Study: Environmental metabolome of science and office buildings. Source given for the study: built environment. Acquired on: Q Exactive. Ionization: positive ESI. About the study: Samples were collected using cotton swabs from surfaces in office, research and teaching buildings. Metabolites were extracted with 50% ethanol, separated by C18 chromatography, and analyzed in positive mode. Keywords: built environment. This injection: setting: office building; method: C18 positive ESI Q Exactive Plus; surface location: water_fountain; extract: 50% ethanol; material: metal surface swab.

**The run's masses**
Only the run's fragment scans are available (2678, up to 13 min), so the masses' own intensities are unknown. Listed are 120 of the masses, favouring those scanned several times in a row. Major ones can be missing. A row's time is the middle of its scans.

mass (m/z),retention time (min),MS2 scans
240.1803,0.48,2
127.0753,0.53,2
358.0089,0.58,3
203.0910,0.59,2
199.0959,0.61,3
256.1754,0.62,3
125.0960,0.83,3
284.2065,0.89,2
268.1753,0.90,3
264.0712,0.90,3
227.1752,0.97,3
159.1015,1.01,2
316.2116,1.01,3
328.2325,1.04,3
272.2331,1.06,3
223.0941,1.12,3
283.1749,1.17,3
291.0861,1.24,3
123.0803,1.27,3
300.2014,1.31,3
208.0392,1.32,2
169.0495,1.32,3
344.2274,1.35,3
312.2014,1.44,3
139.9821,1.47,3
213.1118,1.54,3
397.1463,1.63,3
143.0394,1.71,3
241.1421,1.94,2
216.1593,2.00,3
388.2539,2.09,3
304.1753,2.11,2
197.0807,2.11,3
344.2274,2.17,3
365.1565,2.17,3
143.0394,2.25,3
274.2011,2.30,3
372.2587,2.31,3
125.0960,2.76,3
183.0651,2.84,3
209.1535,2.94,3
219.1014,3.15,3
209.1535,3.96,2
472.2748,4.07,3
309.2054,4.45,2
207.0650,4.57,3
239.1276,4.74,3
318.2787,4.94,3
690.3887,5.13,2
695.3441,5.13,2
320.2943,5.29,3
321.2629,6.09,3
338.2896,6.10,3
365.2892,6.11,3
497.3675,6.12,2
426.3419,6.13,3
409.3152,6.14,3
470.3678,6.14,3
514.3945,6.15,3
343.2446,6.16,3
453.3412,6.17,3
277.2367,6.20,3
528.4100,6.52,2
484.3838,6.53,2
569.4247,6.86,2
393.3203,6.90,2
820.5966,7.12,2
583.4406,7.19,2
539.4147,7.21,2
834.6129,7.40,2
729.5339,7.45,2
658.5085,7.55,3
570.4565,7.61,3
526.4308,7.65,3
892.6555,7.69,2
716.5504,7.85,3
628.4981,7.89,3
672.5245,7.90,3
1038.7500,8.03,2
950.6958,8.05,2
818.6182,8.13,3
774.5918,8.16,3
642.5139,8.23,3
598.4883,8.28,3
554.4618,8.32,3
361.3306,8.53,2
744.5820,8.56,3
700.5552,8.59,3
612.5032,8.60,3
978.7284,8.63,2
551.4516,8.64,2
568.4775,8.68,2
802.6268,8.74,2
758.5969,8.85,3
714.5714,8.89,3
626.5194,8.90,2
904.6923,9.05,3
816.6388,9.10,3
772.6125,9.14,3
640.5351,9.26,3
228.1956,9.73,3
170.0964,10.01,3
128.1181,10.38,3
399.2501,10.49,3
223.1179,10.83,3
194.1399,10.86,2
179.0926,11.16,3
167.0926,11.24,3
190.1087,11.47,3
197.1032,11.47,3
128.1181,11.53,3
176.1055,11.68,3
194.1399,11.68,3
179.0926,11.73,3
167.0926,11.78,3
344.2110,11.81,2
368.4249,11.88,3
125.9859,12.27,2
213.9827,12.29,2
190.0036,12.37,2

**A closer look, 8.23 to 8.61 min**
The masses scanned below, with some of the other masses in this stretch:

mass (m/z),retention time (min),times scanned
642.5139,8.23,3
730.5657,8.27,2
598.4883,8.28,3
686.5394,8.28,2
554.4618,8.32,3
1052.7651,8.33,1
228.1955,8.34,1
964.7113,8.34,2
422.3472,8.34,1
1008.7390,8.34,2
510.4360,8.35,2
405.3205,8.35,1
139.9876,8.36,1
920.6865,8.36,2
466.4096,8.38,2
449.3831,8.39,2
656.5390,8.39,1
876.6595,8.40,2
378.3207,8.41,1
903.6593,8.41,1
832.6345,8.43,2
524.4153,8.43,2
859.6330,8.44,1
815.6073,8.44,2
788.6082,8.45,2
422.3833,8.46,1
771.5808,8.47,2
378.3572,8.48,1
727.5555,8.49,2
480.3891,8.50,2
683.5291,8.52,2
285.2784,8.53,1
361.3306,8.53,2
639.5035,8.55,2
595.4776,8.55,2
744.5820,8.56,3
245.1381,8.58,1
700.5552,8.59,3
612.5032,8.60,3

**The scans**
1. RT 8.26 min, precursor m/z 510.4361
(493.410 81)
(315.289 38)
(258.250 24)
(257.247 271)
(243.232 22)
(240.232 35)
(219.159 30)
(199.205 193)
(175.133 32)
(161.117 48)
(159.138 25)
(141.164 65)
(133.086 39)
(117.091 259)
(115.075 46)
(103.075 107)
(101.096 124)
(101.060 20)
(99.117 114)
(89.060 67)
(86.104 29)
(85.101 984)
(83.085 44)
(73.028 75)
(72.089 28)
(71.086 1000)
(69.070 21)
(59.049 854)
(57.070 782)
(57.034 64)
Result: Likely formula C27H56O7 ([M+NH4]+, ion C27H60NO7+). Class: Organooxygen compounds.
Assigned peaks: 493.410 = C27H57O7+; 257.247 = C16H33O2+; 199.205 = C13H27O+; 161.117 = C8H17O3+; 141.164 = C10H21+; 117.091 = C6H13O2+; 115.075 = C6H11O2+; 103.075 = C5H11O2+; 101.096 = C6H13O+; 99.117 = C7H15+; 85.101 = C6H13+; 83.085 = C6H11+; 73.028 = C3H5O2+; 71.086 = C5H11+; 59.049 = C3H7O+; 57.070 = C4H9+; 57.034 = C3H5O+

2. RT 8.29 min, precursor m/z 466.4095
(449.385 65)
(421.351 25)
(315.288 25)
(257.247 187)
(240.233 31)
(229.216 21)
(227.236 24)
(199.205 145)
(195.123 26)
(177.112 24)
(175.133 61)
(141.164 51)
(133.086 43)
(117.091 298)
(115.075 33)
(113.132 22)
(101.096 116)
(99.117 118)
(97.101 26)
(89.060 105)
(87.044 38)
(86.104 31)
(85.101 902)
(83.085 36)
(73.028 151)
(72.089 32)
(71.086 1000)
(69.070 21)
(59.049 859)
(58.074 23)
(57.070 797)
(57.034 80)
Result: Likely formula C25H52O6 ([M+NH4]+, ion C25H56NO6+). Class: Organooxygen compounds.
Assigned peaks: 199.205 = C13H27O+; 175.133 = C9H19O3+; 141.164 = C10H21+; 117.091 = C6H13O2+; 101.096 = C6H13O+; 99.117 = C7H15+; 85.101 = C6H13+; 73.028 = C3H5O2+; 71.086 = C5H11+; 59.049 = C3H7O+; 57.070 = C4H9+; 57.034 = C3H5O+
Structure candidates for C25H52O6 [M+NH4]+, most likely first: CCCCCCCCCCOC(C)COC(C)COC(C)COC(C)COC(C)CO (0.17); CCCCCCCCCCOCC(C)OCC(C)OCC(C)OCC(C)OCC(C)O (in silico) (0.16); other (0.67)

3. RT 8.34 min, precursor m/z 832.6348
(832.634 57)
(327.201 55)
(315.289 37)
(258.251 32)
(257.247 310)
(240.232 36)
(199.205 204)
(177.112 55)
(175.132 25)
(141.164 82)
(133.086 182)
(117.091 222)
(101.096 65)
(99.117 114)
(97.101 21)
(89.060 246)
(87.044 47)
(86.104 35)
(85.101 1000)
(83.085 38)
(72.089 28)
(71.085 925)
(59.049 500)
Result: Likely formula C42H86O14 ([M+NH4]+, ion C42H90NO14+).
Assigned peaks: 832.634 = C42H90NO14+ (precursor); 327.201 = C14H31O8+; 257.247 = C16H33O2+; 199.205 = C13H27O+; 177.112 = C8H17O4+; 141.164 = C10H21+; 117.091 = C6H13O2+; 101.096 = C6H13O+; 99.117 = C7H15+; 89.060 = C4H9O2+; 87.044 = C4H7O2+; 85.101 = C6H13+; 71.085 = C5H11+; 59.049 = C3H7O+
Structure candidates for C42H86O14 [M+NH4]+, most likely first: CCCCCCCCCCCCOCC(C)OCC(C)OCC(C)OCC(C)OCCOCCOCCOCCOCCOCCOCCOCCOCCO (in silico) (0.16); CCCCCCCCCCCCCCCCOCCOCCOCCOCCOCCOCCOCCOCCOCCOCCOCCOCCOCCO (0.06); other (0.78)

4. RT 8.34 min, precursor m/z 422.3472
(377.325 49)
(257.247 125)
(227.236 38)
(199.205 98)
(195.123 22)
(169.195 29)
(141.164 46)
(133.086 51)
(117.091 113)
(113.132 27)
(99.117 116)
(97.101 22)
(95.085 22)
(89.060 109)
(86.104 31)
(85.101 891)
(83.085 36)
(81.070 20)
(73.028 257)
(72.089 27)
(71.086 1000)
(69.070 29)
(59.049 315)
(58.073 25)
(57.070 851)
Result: Likely formula C22H44O6 ([M+NH4]+, ion C22H48NO6+).
Assigned peaks: 377.325 = C21H45O5+; 257.247 = C16H33O2+; 199.205 = C13H27O+; 141.164 = C10H21+; 117.091 = C6H13O2+; 99.117 = C7H15+; 85.101 = C6H13+; 73.028 = C3H5O2+; 71.086 = C5H11+; 59.049 = C3H7O+; 57.070 = C4H9+

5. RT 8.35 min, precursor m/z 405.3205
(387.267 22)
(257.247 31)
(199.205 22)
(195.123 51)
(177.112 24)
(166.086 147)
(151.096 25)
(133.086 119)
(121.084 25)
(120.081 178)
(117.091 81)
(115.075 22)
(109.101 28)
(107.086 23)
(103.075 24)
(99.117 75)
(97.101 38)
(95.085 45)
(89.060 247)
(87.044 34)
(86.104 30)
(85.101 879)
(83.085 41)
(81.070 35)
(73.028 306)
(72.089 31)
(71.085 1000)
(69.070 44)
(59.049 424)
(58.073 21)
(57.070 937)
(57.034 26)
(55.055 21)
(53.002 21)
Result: Appears at about the same time as scan 4, and the two masses fit one molecule, C22H44O6, as [M+NH4]+ there and [M+H]+ here. The ion is then C22H45O6+.
Assigned peaks: 195.123 = C8H19O5+; 117.091 = C6H13O2+; 99.117 = C7H15+; 95.085 = C7H11+; 85.101 = C6H13+; 83.085 = C6H11+; 73.028 = C3H5O2+; 71.085 = C5H11+; 69.070 = C5H9+; 59.049 = C3H7O+; 57.070 = C4H9+

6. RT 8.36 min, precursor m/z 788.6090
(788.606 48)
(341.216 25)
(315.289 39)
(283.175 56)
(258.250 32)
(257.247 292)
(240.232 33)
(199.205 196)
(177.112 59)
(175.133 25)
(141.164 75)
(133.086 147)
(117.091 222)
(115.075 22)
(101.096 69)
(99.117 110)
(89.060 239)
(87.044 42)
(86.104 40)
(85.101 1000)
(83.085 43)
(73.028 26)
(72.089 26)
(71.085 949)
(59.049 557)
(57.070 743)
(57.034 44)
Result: Likely formula C40H82O13 ([M+NH4]+, ion C40H86NO13+).
Assigned peaks: 788.606 = C40H86NO13+ (precursor); 283.175 = C12H27O7+; 257.247 = C16H33O2+; 199.205 = C13H27O+; 177.112 = C8H17O4+; 141.164 = C10H21+; 117.091 = C6H13O2+; 101.096 = C6H13O+; 99.117 = C7H15+; 89.060 = C4H9O2+; 87.044 = C4H7O2+; 85.101 = C6H13+; 83.085 = C6H11+; 71.085 = C5H11+; 59.049 = C3H7O+; 57.070 = C4H9+; 57.034 = C3H5O+
Structure candidates for C40H82O13 [M+NH4]+, most likely first: CCCCCCCCCCCCOCC(C)OCC(C)OCC(C)OCC(C)OCCOCCOCCOCCOCCOCCOCCOCCO (in silico) (0.17); CCCCCCCCCCCCCCCCOCCOCCOCCOCCOCCOCCOCCOCCOCCOCCOCCOCCO (0.03); other (0.80)

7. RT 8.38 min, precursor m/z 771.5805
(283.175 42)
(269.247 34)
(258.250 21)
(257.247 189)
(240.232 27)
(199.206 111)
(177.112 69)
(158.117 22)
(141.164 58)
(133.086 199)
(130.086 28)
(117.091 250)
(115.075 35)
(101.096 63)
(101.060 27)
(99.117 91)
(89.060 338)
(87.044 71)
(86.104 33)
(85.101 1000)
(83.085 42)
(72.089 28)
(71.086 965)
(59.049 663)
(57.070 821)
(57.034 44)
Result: Elutes with scan 6, and the two masses fit one molecule, C40H82O13, as [M+NH4]+ there and [M+H]+ here. So this ion is probably C40H83O13+.
Assigned peaks: 283.175 = C12H27O7+; 257.247 = C16H33O2+; 199.206 = C13H27O+; 177.112 = C8H17O4+; 141.164 = C10H21+; 117.091 = C6H13O2+; 101.096 = C6H13O+; 99.117 = C7H15+; 89.060 = C4H9O2+; 87.044 = C4H7O2+; 85.101 = C6H13+; 83.085 = C6H11+; 71.086 = C5H11+; 59.049 = C3H7O+; 57.070 = C4H9+; 57.034 = C3H5O+

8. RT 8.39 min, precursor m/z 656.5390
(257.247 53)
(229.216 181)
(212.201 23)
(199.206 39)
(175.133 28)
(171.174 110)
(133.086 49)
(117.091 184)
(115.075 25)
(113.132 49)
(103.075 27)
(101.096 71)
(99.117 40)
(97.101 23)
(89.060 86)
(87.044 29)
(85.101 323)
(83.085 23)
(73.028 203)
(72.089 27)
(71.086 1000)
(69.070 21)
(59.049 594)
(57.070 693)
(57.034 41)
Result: Candidate ion formulas, none certain: C45H70NO2+ 0.66. The first would be C45H66O2 as [M+NH4]+. If C45H70NO2+: fragment formulas: 257.247 C16H33O2+, 229.216 C14H29O2+, 171.174 C11H23O+, 117.091 C6H13O2+, 113.132 C8H17+, 101.096 C6H13O+, 85.101 C6H13+, 73.028 C3H5O2+, 71.086 C5H11+, 59.049 C3H7O+, 57.070 C4H9+, 57.034 C3H5O+.

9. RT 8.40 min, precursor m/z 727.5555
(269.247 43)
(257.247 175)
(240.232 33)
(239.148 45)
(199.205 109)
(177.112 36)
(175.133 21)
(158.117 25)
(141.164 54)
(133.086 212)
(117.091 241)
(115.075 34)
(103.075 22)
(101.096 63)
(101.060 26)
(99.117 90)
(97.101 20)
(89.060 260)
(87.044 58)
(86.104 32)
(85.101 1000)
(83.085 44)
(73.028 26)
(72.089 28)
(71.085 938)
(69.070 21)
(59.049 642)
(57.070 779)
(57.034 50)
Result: Composition C38H79O12+; not identified further. This ion alone may not settle the call.
Assigned peaks: 269.247 = C17H33O2+; 257.247 = C16H33O2+; 239.148 = C10H23O6+; 199.205 = C13H27O+; 141.164 = C10H21+; 117.091 = C6H13O2+; 101.096 = C6H13O+; 99.117 = C7H15+; 89.060 = C4H9O2+; 87.044 = C4H7O2+; 85.101 = C6H13+; 83.085 = C6H11+; 71.085 = C5H11+; 59.049 = C3H7O+; 57.070 = C4H9+; 57.034 = C3H5O+

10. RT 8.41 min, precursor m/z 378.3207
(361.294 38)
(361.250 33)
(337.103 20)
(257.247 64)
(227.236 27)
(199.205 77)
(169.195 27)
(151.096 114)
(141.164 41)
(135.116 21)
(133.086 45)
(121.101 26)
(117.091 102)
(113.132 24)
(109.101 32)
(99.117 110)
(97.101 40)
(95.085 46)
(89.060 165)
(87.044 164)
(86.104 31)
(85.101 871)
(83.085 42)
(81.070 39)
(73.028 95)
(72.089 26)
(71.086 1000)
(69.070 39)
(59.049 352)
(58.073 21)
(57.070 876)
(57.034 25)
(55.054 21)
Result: Likely formula C20H40O5 ([M+NH4]+, ion C20H44NO5+).
Assigned peaks: 257.247 = C16H33O2+; 199.205 = C13H27O+; 151.096 = C6H15O4+; 141.164 = C10H21+; 117.091 = C6H13O2+; 99.117 = C7H15+; 95.085 = C7H11+; 87.044 = C4H7O2+; 85.101 = C6H13+; 83.085 = C6H11+; 73.028 = C3H5O2+; 71.086 = C5H11+; 59.049 = C3H7O+; 57.070 = C4H9+

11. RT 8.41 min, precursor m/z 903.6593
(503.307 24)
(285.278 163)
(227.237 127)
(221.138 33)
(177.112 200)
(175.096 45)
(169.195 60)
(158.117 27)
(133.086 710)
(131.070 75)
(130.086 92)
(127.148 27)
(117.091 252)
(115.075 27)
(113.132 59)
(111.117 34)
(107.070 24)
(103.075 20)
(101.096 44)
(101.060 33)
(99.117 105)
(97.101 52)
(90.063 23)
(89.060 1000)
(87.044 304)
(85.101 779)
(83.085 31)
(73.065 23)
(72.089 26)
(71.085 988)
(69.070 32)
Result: Ion formula probably C46H95O16+. This ion alone may not settle the call.
Assigned peaks: 285.278 = C18H37O2+; 227.237 = C15H31O+; 177.112 = C8H17O4+; 175.096 = C8H15O4+; 169.195 = C12H25+; 131.070 = C6H11O3+; 117.091 = C6H13O2+; 113.132 = C8H17+; 101.096 = C6H13O+; 99.117 = C7H15+; 97.101 = C7H13+; 89.060 = C4H9O2+; 87.044 = C4H7O2+; 85.101 = C6H13+; 71.085 = C5H11+

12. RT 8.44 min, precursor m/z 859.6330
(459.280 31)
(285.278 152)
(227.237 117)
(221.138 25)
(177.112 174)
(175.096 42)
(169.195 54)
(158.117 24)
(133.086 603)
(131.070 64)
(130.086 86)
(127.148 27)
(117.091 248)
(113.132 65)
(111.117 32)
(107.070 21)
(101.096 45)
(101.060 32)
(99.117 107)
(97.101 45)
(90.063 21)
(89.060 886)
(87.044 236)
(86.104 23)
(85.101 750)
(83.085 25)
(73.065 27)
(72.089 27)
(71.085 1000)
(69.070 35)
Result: Ion formula probably C44H91O15+. This ion alone may not settle the call.
Assigned peaks: 285.278 = C18H37O2+; 227.237 = C15H31O+; 177.112 = C8H17O4+; 175.096 = C8H15O4+; 169.195 = C12H25+; 131.070 = C6H11O3+; 117.091 = C6H13O2+; 113.132 = C8H17+; 101.096 = C6H13O+; 99.117 = C7H15+; 97.101 = C7H13+; 89.060 = C4H9O2+; 87.044 = C4H7O2+; 85.101 = C6H13+; 71.085 = C5H11+

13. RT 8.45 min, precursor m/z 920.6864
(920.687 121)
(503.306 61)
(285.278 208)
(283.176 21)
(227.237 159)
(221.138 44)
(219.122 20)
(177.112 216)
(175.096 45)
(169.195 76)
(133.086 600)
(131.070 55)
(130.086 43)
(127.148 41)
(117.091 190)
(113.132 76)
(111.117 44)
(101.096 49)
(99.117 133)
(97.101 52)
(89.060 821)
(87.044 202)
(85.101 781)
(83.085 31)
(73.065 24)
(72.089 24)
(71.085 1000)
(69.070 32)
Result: Likely formula C46H94O16 ([M+NH4]+, ion C46H98NO16+).
Assigned peaks: 920.687 = C46H98NO16+ (precursor); 503.306 = C22H47O12+; 285.278 = C18H37O2+; 227.237 = C15H31O+; 221.138 = C10H21O5+; 177.112 = C8H17O4+; 175.096 = C8H15O4+; 169.195 = C12H25+; 131.070 = C6H11O3+; 127.148 = C9H19+; 117.091 = C6H13O2+; 113.132 = C8H17+; 111.117 = C8H15+; 101.096 = C6H13O+; 99.117 = C7H15+; 97.101 = C7H13+; 89.060 = C4H9O2+; 87.044 = C4H7O2+; 85.101 = C6H13+; 71.085 = C5H11+
Structure candidates for C46H94O16 [M+NH4]+, most likely first: CCCCCCCCCCCCOCC(C)OCC(C)OCC(C)OCC(C)OCCOCCOCCOCCOCCOCCOCCOCCOCCOCCOCCO (in silico) (0.16); other (0.84)

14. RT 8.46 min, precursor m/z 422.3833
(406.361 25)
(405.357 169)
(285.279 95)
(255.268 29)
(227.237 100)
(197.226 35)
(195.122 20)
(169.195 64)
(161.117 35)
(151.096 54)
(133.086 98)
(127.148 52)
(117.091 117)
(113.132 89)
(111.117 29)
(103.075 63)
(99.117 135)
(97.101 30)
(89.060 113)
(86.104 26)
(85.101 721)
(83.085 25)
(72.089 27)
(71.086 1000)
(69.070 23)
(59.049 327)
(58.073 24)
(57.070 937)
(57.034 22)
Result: Likely formula C23H48O5 ([M+NH4]+, ion C23H52NO5+).
Assigned peaks: 405.357 = C23H49O5+; 227.237 = C15H31O+; 169.195 = C12H25+; 151.096 = C6H15O4+; 127.148 = C9H19+; 117.091 = C6H13O2+; 113.132 = C8H17+; 103.075 = C5H11O2+; 99.117 = C7H15+; 85.101 = C6H13+; 71.086 = C5H11+; 59.049 = C3H7O+; 57.070 = C4H9+
Structure candidates for C23H48O5 [M+NH4]+, most likely first: CCCCCCCCCCCCOCC(C)OCC(C)OCC(C)OCCO (in silico) (0.14); CCCCCCCCCCCCOCC(C)OCC(C)OCCOCC(C)O (in silico) (0.03); other (0.83)

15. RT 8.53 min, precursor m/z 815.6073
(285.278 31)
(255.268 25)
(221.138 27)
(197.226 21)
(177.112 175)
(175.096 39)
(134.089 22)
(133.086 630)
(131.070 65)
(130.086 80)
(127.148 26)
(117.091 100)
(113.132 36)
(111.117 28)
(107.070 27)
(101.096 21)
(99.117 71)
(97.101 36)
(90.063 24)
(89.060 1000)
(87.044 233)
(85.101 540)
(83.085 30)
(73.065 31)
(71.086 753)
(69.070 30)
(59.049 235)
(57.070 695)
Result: Comes out with scan 3, and together they fit one molecule, C42H86O14, as [M+NH4]+ there and [M+H]+ here. That would make the ion C42H87O14+.
Assigned peaks: 177.112 = C8H17O4+; 131.070 = C6H11O3+; 117.091 = C6H13O2+; 99.117 = C7H15+; 89.060 = C4H9O2+; 87.044 = C4H7O2+; 85.101 = C6H13+; 71.086 = C5H11+; 59.049 = C3H7O+; 57.070 = C4H9+

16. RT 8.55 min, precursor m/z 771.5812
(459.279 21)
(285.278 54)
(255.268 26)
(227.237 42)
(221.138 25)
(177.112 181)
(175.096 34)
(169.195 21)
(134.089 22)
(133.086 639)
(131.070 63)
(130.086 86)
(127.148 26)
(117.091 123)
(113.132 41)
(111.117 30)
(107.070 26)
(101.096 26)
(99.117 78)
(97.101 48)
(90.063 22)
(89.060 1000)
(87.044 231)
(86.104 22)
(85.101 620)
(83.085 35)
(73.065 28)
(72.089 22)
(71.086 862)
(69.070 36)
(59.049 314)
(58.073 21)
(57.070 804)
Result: Appears at about the same time as scan 6, and the two masses fit one molecule, C40H82O13, as [M+NH4]+ there and [M+H]+ here. So this ion is probably C40H83O13+.
Assigned peaks: 285.278 = C18H37O2+; 227.237 = C15H31O+; 177.112 = C8H17O4+; 131.070 = C6H11O3+; 117.091 = C6H13O2+; 113.132 = C8H17+; 99.117 = C7H15+; 97.101 = C7H13+; 89.060 = C4H9O2+; 87.044 = C4H7O2+; 85.101 = C6H13+; 71.086 = C5H11+; 59.049 = C3H7O+; 57.070 = C4H9+

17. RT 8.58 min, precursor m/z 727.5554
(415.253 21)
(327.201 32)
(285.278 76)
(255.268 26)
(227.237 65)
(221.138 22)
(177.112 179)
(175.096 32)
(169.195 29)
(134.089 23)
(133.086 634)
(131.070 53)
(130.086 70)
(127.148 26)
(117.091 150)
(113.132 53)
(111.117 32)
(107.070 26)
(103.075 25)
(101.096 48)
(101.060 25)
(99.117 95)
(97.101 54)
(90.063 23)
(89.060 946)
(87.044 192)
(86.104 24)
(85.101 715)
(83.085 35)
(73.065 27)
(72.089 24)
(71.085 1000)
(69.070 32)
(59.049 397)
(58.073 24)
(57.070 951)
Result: Composition C38H79O12+; not identified further.
Assigned peaks: 285.278 = C18H37O2+; 227.237 = C15H31O+; 177.112 = C8H17O4+; 131.070 = C6H11O3+; 117.091 = C6H13O2+; 113.132 = C8H17+; 101.096 = C6H13O+; 99.117 = C7H15+; 97.101 = C7H13+; 89.060 = C4H9O2+; 87.044 = C4H7O2+; 85.101 = C6H13+; 71.085 = C5H11+; 59.049 = C3H7O+; 57.070 = C4H9+

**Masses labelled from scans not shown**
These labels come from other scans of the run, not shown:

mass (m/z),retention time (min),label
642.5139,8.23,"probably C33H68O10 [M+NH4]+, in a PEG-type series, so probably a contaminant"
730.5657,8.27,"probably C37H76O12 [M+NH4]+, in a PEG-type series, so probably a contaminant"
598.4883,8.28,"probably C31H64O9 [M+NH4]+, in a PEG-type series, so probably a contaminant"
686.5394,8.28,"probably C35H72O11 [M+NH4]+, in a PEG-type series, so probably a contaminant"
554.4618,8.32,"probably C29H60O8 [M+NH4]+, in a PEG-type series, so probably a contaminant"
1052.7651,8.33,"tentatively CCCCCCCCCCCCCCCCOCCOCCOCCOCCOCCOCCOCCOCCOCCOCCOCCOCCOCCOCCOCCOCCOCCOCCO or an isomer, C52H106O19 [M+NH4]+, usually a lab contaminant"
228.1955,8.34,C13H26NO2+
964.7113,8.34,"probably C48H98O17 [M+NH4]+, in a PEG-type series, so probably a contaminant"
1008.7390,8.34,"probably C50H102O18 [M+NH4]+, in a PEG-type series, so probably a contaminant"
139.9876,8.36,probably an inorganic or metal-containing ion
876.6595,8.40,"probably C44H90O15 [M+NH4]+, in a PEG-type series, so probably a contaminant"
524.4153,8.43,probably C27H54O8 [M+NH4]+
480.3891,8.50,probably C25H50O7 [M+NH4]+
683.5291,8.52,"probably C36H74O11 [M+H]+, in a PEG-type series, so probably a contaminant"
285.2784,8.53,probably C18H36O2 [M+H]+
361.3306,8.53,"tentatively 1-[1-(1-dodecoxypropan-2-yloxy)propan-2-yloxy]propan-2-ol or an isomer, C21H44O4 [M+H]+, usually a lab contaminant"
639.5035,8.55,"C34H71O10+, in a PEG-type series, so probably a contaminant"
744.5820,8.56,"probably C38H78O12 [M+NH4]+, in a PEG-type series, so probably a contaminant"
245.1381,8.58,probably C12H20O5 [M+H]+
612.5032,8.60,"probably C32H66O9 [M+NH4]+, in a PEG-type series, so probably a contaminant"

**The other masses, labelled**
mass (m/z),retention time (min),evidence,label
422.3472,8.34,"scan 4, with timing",probably [M+NH4]+ of the molecule that gives 405.3205 (C22H44O6)
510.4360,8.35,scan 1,"probably C27H56O7 [M+NH4]+, in a PEG-type series, so probably a contaminant"
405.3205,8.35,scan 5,probably C22H44O6 [M+H]+
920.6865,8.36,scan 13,"probably C46H94O16 [M+NH4]+, in a PEG-type series, so probably a contaminant"
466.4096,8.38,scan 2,"probably C25H52O6 [M+NH4]+, in a PEG-type series, so probably a contaminant"
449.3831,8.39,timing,"probably [M+H]+ of the molecule that gives 466.4096 (C25H52O6), in a PEG-type series, so probably a contaminant"
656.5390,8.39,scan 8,not assigned
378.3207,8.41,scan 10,probably C20H40O5 [M+NH4]+
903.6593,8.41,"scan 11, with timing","probably [M+H]+ of the molecule that gives 920.6865 (C46H94O16), in a PEG-type series, so probably a contaminant"
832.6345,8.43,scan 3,"probably C42H86O14 [M+NH4]+, in a PEG-type series, so probably a contaminant"
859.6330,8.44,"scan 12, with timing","probably [M+H]+ of the molecule that gives 876.6595 (C44H90O15), in a PEG-type series, so probably a contaminant"
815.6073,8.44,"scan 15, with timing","probably [M+H]+ of the molecule that gives 832.6345 (C42H86O14), in a PEG-type series, so probably a contaminant"
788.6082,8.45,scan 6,"probably C40H82O13 [M+NH4]+, in a PEG-type series, so probably a contaminant"
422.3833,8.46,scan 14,"probably C23H48O5 [M+NH4]+, in a PEG-type series, so probably a contaminant"
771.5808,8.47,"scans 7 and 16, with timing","probably [M+H]+ of the molecule that gives 788.6082 (C40H82O13), in a PEG-type series, so probably a contaminant"
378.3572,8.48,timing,"probably [M+NH4]+ of the molecule that gives 361.3306 (C21H44O4), usually a lab contaminant"
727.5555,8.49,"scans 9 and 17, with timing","probably [M+H]+ of the molecule that gives 744.5820 (C38H78O12), in a PEG-type series, so probably a contaminant"
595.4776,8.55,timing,"probably [M+H]+ of the molecule that gives 612.5032 (C32H66O9), in a PEG-type series, so probably a contaminant"
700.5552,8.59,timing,"probably [M+NH4]+ of the molecule that gives 683.5291 (C36H74O11), in a PEG-type series, so probably a contaminant"

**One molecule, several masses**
- At 8.35 min, 2 masses probably come from one molecule, C22H44O6: 405.3205 [M+H]+ and 422.3472 [M+NH4]+.
- At 8.36 min, 2 masses probably come from one molecule, C46H94O16, in a PEG-type series, so probably a contaminant: 920.6865 [M+NH4]+ and 903.6593 [M+H]+.
- At 8.38 min, 2 masses probably come from one molecule, C25H52O6, in a PEG-type series, so probably a contaminant: 466.4096 [M+NH4]+ and 449.3831 [M+H]+.
- At 8.40 min, 2 masses probably come from one molecule, C44H90O15, in a PEG-type series, so probably a contaminant: 876.6595 [M+NH4]+ and 859.6330 [M+H]+.
- At 8.43 min, 2 masses probably come from one molecule, C42H86O14, in a PEG-type series, so probably a contaminant: 832.6345 [M+NH4]+ and 815.6073 [M+H]+.
- At 8.45 min, 2 masses probably come from one molecule, C40H82O13, in a PEG-type series, so probably a contaminant: 788.6082 [M+NH4]+ and 771.5808 [M+H]+.
- At 8.52 min, 2 masses probably come from one molecule, C36H74O11, in a PEG-type series, so probably a contaminant: 683.5291 [M+H]+ and 700.5552 [M+NH4]+.
- At 8.53 min, 2 masses probably come from one molecule, tentatively 1-[1-(1-dodecoxypropan-2-yloxy)propan-2-yloxy]propan-2-ol or an isomer (C21H44O4), usually a lab contaminant: 361.3306 [M+H]+ and 378.3572 [M+NH4]+.
- At 8.56 min, 2 masses probably come from one molecule, C38H78O12, in a PEG-type series, so probably a contaminant: 744.5820 [M+NH4]+ and 727.5555 [M+H]+.
- At 8.60 min, 2 masses probably come from one molecule, C32H66O9, in a PEG-type series, so probably a contaminant: 612.5032 [M+NH4]+ and 595.4776 [M+H]+.